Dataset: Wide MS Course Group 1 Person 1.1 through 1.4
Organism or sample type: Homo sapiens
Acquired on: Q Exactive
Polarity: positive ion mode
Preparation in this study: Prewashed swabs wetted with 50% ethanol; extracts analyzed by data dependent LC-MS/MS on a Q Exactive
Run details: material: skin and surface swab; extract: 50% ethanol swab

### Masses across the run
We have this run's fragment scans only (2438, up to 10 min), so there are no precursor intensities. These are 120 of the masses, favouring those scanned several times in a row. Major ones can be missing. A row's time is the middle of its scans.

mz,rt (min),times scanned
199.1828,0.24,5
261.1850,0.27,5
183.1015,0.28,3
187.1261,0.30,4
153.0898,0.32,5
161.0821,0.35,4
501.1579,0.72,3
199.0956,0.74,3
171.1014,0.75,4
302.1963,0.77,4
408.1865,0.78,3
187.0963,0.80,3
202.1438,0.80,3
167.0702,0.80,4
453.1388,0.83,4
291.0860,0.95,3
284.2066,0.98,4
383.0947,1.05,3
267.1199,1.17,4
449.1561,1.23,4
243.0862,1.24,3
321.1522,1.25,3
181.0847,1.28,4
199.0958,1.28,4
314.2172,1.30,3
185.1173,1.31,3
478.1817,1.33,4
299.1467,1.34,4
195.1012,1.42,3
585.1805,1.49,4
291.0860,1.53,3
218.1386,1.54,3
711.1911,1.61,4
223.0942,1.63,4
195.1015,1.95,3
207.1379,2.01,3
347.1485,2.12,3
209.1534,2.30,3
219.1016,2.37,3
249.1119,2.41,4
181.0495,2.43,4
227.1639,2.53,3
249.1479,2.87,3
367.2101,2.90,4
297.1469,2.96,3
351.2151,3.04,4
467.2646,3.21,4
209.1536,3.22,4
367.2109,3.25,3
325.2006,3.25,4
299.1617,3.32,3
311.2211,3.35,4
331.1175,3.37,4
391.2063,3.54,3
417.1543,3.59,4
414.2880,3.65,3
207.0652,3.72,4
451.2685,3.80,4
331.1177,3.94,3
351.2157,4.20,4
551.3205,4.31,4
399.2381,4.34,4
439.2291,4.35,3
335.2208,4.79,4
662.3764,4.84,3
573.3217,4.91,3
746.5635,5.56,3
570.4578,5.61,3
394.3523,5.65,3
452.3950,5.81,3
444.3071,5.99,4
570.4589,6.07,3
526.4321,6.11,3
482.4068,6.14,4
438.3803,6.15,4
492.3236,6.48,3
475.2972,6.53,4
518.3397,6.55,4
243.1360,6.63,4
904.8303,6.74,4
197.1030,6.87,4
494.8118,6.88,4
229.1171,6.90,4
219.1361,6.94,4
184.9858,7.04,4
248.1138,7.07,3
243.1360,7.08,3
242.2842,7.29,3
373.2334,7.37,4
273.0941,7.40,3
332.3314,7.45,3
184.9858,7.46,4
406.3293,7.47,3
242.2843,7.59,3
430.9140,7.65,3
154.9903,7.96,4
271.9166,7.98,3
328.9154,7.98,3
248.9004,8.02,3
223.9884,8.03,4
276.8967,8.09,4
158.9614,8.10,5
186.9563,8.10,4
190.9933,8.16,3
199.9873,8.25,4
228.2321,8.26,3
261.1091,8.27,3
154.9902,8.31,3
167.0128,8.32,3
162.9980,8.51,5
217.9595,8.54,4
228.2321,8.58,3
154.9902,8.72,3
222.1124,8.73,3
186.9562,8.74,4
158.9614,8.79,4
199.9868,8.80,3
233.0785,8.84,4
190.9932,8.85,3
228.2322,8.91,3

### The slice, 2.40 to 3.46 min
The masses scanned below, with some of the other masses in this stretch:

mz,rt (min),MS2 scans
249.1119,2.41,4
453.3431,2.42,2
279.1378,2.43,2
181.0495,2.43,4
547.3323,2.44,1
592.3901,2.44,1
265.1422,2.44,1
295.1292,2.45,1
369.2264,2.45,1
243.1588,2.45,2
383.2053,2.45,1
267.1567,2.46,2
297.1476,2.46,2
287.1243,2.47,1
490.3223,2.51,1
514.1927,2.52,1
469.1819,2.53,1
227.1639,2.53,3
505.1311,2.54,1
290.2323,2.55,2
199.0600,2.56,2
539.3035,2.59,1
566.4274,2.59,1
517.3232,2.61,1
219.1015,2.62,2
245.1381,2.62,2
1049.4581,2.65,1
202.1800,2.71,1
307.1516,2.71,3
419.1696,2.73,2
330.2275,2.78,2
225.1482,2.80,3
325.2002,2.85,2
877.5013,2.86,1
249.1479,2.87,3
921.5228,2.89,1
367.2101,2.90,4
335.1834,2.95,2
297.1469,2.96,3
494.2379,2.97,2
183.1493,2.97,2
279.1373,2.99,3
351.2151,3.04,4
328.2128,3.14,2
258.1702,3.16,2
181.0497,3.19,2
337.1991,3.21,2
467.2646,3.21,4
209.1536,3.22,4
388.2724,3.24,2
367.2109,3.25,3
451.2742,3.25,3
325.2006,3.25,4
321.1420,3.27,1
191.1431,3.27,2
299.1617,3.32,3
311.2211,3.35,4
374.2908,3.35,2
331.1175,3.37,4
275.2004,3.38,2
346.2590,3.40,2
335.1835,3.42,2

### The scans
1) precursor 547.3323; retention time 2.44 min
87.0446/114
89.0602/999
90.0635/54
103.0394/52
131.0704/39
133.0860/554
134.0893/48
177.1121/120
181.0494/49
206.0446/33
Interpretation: [M+H]+ of C24H50O13, probably dodecaethylene glycol, OCCOCCOCCOCCOCCOCCOCCOCCOCCOCCOCCOCCO. Likely class: Organooxygen compounds.
Possible structures for C24H50O13 [M+H]+ (probability):
dodecaethylene glycol, OCCOCCOCCOCCOCCOCCOCCOCCOCCOCCOCCOCCO (83%)
other (17%)
Annotated peaks:
181.0494: C9H9O4+
177.1121: C8H17O4+
133.0860: C6H13O3+
103.0394: C4H7O3+
89.0602: C4H9O2+
87.0446: C4H7O2+

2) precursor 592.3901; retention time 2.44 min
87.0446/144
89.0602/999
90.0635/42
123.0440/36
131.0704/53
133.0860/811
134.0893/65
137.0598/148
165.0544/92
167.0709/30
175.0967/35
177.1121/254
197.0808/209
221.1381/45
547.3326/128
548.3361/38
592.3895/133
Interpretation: Ion C26H58NO13+, likely [M+NH4]+ of C26H54O13; structure open. Likely class: Organooxygen compounds.
Possible structures for C26H54O13 [M+NH4]+ (probability):
CCOCCOCCOCCOCCOCCOCCOCCOCCOCCOCCOCCOCCO (43%)
OCCOCCOCCOCCOCCOCCCCOCCOCCOCCOCCOCCOCCO (5%)
other (52%)
Annotated peaks:
592.3895: precursor
547.3326: C24H51O13+ (loss of C2H7N)
221.1381: C10H21O5+
197.0808: C10H13O4+
177.1121: C8H17O4+
165.0544: C9H9O3+
137.0598: C8H9O2+
133.0860: C6H13O3+
131.0704: C6H11O3+
89.0602: C4H9O2+
87.0446: C4H7O2+

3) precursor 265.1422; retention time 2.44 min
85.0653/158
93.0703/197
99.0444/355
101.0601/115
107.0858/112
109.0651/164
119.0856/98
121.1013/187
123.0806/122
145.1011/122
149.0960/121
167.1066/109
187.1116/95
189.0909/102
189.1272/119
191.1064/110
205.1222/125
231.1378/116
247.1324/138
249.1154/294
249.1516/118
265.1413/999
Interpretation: Ion formula probably C13H22NaO4+. Another ion of the same compound would help confirm this.
Annotated peaks:
265.1413: precursor
205.1222: C13H17O2+
191.1064: C12H15O2+
189.1272: C13H17O+
187.1116: C13H15O+
167.1066: C10H15O2+ (loss of C3H7NaO2)
149.0960: C10H13O+
145.1011: C11H13+
121.1013: C9H13+
119.0856: C9H11+
109.0651: C7H9O+
107.0858: C8H11+
101.0601: C5H9O2+
99.0444: C5H7O2+
93.0703: C7H9+
85.0653: C5H9O+

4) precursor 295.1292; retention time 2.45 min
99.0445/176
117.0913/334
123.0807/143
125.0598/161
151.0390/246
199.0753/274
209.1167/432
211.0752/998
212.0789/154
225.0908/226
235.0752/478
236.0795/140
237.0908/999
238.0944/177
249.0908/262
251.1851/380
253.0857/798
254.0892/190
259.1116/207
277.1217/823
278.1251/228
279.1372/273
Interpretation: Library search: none. No confident formula. Small ions: 125.0598 C7H9O2+, 117.0913 C6H13O2+, 99.0445 C5H7O2+.

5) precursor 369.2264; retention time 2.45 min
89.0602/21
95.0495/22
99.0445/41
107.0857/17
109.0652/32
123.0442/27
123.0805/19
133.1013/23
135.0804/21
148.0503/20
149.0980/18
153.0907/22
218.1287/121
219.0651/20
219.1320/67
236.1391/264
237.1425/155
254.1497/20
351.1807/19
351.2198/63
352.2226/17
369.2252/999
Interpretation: Ion formula probably C20H33O6+. This scan alone may not settle the call.

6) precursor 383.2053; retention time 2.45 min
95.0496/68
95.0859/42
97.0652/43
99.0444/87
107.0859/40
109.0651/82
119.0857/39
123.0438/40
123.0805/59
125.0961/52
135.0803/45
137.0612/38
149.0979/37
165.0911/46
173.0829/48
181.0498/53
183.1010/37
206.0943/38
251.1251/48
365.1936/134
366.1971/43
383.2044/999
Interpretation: Ion formula probably C18H32NaO7+. This scan alone may not settle the call.
Annotated peaks:
383.2044: precursor
365.1936: C18H30NaO6+ (loss of H2O)
251.1251: C12H20NaO4+
206.0943: C12H14O3+•
183.1010: C10H15O3+
181.0498: C9H9O4+
165.0911: C10H13O2+
123.0438: C7H7O2+
119.0857: C9H11+
109.0651: C7H9O+
107.0859: C8H11+
99.0444: C5H7O2+
97.0652: C6H9O+
95.0859: C7H11+
95.0496: C6H7O+

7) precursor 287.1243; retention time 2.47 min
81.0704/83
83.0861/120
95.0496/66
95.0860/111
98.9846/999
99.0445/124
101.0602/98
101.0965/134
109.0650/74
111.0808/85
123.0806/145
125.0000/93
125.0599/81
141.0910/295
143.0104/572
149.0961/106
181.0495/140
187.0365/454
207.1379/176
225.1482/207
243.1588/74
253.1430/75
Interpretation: Ion formula probably C15H20NaO4+. The call may need more than this one scan.
Annotated peaks:
207.1379: C13H19O2+ (loss of C2HNaO2)
187.0365: C9H8NaO3+
181.0495: C9H9O4+
149.0961: C10H13O+
143.0104: C7H4NaO2+
141.0910: C8H13O2+
125.0599: C7H9O2+
111.0808: C7H11O+
109.0650: C7H9O+
101.0965: C6H13O+
101.0602: C5H9O2+
99.0445: C5H7O2+
95.0860: C7H11+
95.0496: C6H7O+
83.0861: C6H11+
81.0704: C6H9+

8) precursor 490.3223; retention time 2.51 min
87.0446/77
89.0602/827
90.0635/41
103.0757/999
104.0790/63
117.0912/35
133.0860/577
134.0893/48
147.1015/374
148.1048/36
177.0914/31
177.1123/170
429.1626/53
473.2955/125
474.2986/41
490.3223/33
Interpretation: [M+NH4]+ of C21H44O11, probably COCCOCCOCCOCCOCCOCCOCCOCCOCCOCCO. Likely class: Organooxygen compounds.
Possible structures for C21H44O11 [M+NH4]+ (probability):
COCCOCCOCCOCCOCCOCCOCCOCCOCCOCCO (75%)
other (25%)
Annotated peaks:
490.3223: precursor
473.2955: C21H45O11+ (loss of NH3)
177.1123: C8H17O4+
147.1015: C7H15O3+
133.0860: C6H13O3+
103.0757: C5H11O2+
89.0602: C4H9O2+
87.0446: C4H7O2+

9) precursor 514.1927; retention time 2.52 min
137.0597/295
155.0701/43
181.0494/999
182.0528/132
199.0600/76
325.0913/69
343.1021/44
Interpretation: [M+NH4]+ of C23H28O12; a weak lead is COc1cc(CO)ccc1OC1OC(COC(=O)c2cc(OC)c(O)c(OC)c2)C(O)C(O)C1O or something close to it. Likely class: Tannins.
Annotated peaks:
343.1021: C15H19O9+
325.0913: C15H17O8+
199.0600: C9H11O5+
181.0494: C9H9O4+
155.0701: C8H11O3+
137.0597: C8H9O2+

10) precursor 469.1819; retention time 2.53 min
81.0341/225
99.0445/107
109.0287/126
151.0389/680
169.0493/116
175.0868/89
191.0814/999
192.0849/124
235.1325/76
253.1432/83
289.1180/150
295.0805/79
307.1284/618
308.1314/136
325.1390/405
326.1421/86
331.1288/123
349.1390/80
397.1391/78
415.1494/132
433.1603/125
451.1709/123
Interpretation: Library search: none. Candidate ion formulas, none certain: C22H33N2O5S2+ 0.28. Mass differences fit 2 H2O to 433.1603, 3 H2O to 415.1494, C6H10O5 to 307.1284, C6H12O6 to 289.1180. Small ions: 109.0287 C6H5O2+, 99.0445 C5H7O2+, 81.0341 C5H5O+.

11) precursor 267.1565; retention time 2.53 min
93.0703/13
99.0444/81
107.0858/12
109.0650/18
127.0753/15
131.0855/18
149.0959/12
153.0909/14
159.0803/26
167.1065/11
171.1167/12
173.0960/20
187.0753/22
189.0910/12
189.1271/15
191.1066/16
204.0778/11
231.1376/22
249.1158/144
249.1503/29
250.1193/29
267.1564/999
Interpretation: Ion formula C13H24NaO4+; adduct and structure open. Another ion of the same compound would help confirm this.

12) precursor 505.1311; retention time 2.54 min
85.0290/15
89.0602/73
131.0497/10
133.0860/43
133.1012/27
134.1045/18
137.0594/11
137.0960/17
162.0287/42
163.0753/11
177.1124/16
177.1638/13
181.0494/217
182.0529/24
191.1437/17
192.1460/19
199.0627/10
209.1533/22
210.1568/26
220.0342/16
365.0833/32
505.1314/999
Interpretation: [M+Na]+ of C22H26O12; a weak lead is 4-Hydroxy-2-methoxyphenol 1-O-(6-O-syringoyl)glucoside, COc1cc(O)ccc1OC1OC(COC(=O)c2cc(OC)c(O)c(OC)c2)C(O)C(O)C1O or something close to it. Likely class: Tannins.
Possible structures for C22H26O12 [M+Na]+ (probability):
4-Hydroxy-2-methoxyphenol 1-O-(6-O-syringoyl)glucoside, COc1cc(O)ccc1OC1OC(COC(=O)c2cc(OC)c(O)c(OC)c2)C(O)C(O)C1O (20%)
COc1cc(OC2OC(COC(=O)c3cc(OC)c(O)c(OC)c3)C(O)C(O)C2O)ccc1O (16%)
other (64%)
Annotated peaks:
505.1314: precursor
365.0833: C15H18NaO9+
209.1533: C13H21O2+
191.1437: C13H19O+
181.0494: C9H9O4+
177.1638: C13H21+
177.1124: C8H17O4+
163.0753: C10H11O2+
162.0287: C7H7NaO3+•
137.0960: C9H13O+
137.0594: C8H9O2+
133.1012: C10H13+
133.0860: C6H13O3+
131.0497: C9H7O+
89.0602: C4H9O2+
85.0290: C4H5O2+

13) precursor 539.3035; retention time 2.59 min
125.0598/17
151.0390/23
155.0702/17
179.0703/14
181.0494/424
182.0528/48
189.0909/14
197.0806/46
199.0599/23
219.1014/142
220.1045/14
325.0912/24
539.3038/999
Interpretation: Tentatively COCCOCCOCCOCCOCCOCCOCCOCCOCCOCCOCCO (C23H48O12, [M+Na]+). Likely class: Organooxygen compounds. Another ion of the same compound would help confirm this.
Annotated peaks:
539.3038: precursor
219.1014: C13H15O3+
199.0599: C9H11O5+
197.0806: C10H13O4+
181.0494: C9H9O4+
155.0702: C8H11O3+
151.0390: C8H7O3+

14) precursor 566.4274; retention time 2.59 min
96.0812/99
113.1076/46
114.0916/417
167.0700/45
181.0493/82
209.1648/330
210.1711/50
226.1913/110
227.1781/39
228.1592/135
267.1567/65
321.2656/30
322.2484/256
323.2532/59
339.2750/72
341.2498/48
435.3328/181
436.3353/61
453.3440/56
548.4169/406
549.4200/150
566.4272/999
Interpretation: Tentatively O=C1CCCCCNC(=O)CCCCCNC(=O)CCCCCNC(=O)CCCCCNC(=O)CCCCCN1 (C30H55N5O5, [M+H]+).
Possible structures for C30H55N5O5 [M+H]+ (probability):
O=C1CCCCCNC(=O)CCCCCNC(=O)CCCCCNC(=O)CCCCCNC(=O)CCCCCN1 (56%)
other (44%)
Annotated peaks:
566.4272: precursor
548.4169: C30H54N5O4+ (loss of H2O)
453.3440: C24H45N4O4+
435.3328: C24H43N4O3+
339.2750: C18H35N4O2+
322.2484: C18H32N3O2+
321.2656: C18H33N4O+
267.1567: C13H21N3O3+•
228.1592: C12H22NO3+
226.1913: C12H24N3O+
209.1648: C12H21N2O+
181.0493: C9H9O4+
167.0700: C9H11O3+
114.0916: C6H12NO+
113.1076: C6H13N2+
96.0812: C6H10N+

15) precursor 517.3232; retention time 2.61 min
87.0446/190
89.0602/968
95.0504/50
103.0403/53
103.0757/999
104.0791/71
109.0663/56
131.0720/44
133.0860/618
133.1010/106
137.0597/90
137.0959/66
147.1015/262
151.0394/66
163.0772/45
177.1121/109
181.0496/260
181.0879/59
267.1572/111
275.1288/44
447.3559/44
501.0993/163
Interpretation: Appears at about the same time as scan 13, and the two masses fit one molecule, C23H48O12, as [M+Na]+ there and [M+H]+ here. Tentatively COCCOCCOCCOCCOCCOCCOCCOCCOCCOCCOCCO (C23H48O12, [M+H]+). Likely class: Organooxygen compounds.
Possible structures for C23H48O12 [M+H]+ (probability):
COCCOCCOCCOCCOCCOCCOCCOCCOCCOCCOCCO (66%)
other (34%)
Annotated peaks:
275.1288: C16H19O4+
181.0496: C9H9O4+
177.1121: C8H17O4+
151.0394: C8H7O3+
147.1015: C7H15O3+
137.0959: C9H13O+
137.0597: C8H9O2+
133.1010: C10H13+
133.0860: C6H13O3+
103.0757: C5H11O2+
89.0602: C4H9O2+
87.0446: C4H7O2+

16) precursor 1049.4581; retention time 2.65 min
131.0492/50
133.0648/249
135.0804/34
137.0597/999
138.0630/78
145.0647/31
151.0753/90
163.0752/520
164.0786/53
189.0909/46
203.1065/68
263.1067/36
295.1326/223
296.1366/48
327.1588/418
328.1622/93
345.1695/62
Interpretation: Ion formula probably C52H73O22+.
Annotated peaks:
345.1695: C20H25O5+
327.1588: C20H23O4+
295.1326: C19H19O3+
203.1065: C13H15O2+
189.0909: C12H13O2+
163.0752: C10H11O2+
151.0753: C9H11O2+
137.0597: C8H9O2+
133.0648: C9H9O+
131.0492: C9H7O+

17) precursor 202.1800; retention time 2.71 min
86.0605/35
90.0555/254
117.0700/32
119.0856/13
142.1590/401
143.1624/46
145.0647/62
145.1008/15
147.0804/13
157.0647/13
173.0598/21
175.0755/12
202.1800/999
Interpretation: Ion C11H24NO2+, likely [M+H]+ of C11H23NO2; structure open. This scan alone may not settle the call.
Annotated peaks:
202.1800: precursor
142.1590: C9H20N+ (loss of C2H4O2)
90.0555: C3H8NO2+
86.0605: C4H8NO+

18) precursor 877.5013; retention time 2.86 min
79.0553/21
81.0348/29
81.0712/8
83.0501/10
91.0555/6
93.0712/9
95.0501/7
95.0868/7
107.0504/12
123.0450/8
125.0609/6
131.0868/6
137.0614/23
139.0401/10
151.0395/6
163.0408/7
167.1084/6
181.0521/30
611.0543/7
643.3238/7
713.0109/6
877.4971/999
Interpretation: Ion formula probably C38H78NaO20+. Another ion of the same compound would help confirm this.

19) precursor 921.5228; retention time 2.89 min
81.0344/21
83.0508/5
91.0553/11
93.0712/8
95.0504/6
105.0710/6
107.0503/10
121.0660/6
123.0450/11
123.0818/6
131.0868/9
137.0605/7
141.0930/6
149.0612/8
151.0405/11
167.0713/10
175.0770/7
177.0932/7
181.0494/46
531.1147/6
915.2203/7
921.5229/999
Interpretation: Ion formula probably C40H82NaO21+. Another ion of the same compound would help confirm this.

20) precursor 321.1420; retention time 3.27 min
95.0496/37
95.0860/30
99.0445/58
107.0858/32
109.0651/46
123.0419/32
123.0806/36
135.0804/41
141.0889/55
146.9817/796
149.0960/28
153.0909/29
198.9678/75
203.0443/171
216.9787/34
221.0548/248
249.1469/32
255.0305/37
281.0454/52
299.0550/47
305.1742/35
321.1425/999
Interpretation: [M+Na]+ of C12H27O6P, probably Bis(2-butoxyethyl) hydrogen phosphate, CCCCOCCOP(=O)(O)OCCOCCCC.
Possible structures for C12H27O6P [M+Na]+ (probability):
Bis(2-butoxyethyl) hydrogen phosphate, CCCCOCCOP(=O)(O)OCCOCCCC (70%)
other (30%)
Annotated peaks:
321.1425: precursor
221.0548: C6H15NaO5P+
203.0443: C6H13NaO4P+
146.9817: C2H5NaO4P+
141.0889: C6H14NaO2+
109.0651: C7H9O+
99.0445: C5H7O2+
95.0496: C6H7O+

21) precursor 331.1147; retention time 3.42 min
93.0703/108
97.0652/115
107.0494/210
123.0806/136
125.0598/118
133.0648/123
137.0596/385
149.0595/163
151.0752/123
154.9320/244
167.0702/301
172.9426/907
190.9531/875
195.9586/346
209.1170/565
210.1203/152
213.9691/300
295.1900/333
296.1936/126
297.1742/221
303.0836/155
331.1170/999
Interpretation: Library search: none. No confident formula. Mass differences fit C2H4 to 303.0836. Small ions: 125.0598 C7H9O2+, 107.0494 C7H7O+, 97.0652 C6H9O+, 93.0703 C7H9+.

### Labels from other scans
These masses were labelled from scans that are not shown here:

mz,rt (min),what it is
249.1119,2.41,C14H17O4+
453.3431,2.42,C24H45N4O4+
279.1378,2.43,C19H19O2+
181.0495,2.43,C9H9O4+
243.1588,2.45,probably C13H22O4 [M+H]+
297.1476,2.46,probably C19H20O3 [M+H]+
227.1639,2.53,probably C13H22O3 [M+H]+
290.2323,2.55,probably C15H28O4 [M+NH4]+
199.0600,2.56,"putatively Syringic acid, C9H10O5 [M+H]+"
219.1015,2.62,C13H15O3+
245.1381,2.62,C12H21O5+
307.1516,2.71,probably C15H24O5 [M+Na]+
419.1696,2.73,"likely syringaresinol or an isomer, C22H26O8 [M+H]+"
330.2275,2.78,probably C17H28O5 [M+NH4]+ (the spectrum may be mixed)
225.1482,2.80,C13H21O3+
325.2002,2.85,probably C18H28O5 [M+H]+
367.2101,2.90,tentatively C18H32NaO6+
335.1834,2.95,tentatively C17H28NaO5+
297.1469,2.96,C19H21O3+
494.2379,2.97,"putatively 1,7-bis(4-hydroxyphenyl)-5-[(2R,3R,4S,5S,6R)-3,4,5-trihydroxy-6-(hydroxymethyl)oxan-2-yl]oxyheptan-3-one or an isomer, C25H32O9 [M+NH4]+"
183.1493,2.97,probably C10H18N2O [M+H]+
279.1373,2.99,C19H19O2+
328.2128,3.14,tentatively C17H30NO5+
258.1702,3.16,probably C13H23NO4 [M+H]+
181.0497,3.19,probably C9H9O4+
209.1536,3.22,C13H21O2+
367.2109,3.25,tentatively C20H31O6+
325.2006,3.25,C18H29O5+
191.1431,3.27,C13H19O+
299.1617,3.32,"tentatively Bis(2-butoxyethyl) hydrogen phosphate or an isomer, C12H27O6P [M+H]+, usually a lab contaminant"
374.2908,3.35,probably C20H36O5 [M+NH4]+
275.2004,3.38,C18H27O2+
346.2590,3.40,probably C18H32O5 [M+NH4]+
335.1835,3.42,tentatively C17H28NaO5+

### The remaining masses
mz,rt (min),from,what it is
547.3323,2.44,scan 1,"likely dodecaethylene glycol, C24H50O13 [M+H]+, usually a lab contaminant"
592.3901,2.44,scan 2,probably C26H54O13 [M+NH4]+
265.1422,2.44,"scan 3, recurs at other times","tentatively C13H22NaO4+ (perhaps background, or a peak's tail)"
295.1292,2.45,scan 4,no label
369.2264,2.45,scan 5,tentatively C20H33O6+
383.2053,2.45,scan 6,tentatively C18H32NaO7+
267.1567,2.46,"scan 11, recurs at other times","probably C13H24NaO4+ (perhaps background, or a peak's tail)"
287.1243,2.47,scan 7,tentatively C15H20NaO4+
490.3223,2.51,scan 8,"likely COCCOCCOCCOCCOCCOCCOCCOCCOCCOCCO, C21H44O11 [M+NH4]+, usually a lab contaminant"
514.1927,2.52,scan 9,"tentatively COc1cc(CO)ccc1OC1OC(COC(=O)c2cc(OC)c(O)c(OC)c2)C(O)C(O)C1O or an isomer, C23H28O12 [M+NH4]+"
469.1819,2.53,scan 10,no label
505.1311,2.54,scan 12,"tentatively 4-Hydroxy-2-methoxyphenol 1-O-(6-O-syringoyl)glucoside or an isomer, C22H26O12 [M+Na]+"
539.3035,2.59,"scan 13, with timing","probably [M+Na]+ of the molecule that gives 517.3232 (tentatively COCCOCCOCCOCCOCCOCCOCCOCCOCCOCCOCCO), usually a lab contaminant"
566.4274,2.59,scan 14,"tentatively O=C1CCCCCNC(=O)CCCCCNC(=O)CCCCCNC(=O)CCCCCNC(=O)CCCCCN1, C30H55N5O5 [M+H]+, usually a lab contaminant"
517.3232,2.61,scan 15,"tentatively COCCOCCOCCOCCOCCOCCOCCOCCOCCOCCOCCO, C23H48O12 [M+H]+, usually a lab contaminant"
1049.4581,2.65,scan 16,tentatively C52H73O22+
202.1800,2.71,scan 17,probably C11H23NO2 [M+H]+
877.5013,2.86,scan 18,tentatively C38H78NaO20+
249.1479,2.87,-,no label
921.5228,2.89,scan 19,tentatively C40H82NaO21+
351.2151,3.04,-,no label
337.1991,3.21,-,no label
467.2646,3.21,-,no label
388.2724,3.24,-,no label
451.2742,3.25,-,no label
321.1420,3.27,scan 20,"likely Bis(2-butoxyethyl) hydrogen phosphate, C12H27O6P [M+Na]+, usually a lab contaminant"
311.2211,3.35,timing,probably [M+H-H2O]+ of the molecule that gives 346.2590 (C18H32O5)
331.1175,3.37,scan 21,no label

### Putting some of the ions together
- At 2.61 min, 2 masses probably come from one molecule, tentatively COCCOCCOCCOCCOCCOCCOCCOCCOCCOCCOCCO (C23H48O12), usually a lab contaminant: 517.3232 [M+H]+ and 539.3035 [M+Na]+.
- At 3.40 min, 2 masses probably come from one molecule, C18H32O5: 346.2590 [M+NH4]+ and 311.2211 [M+H-H2O]+.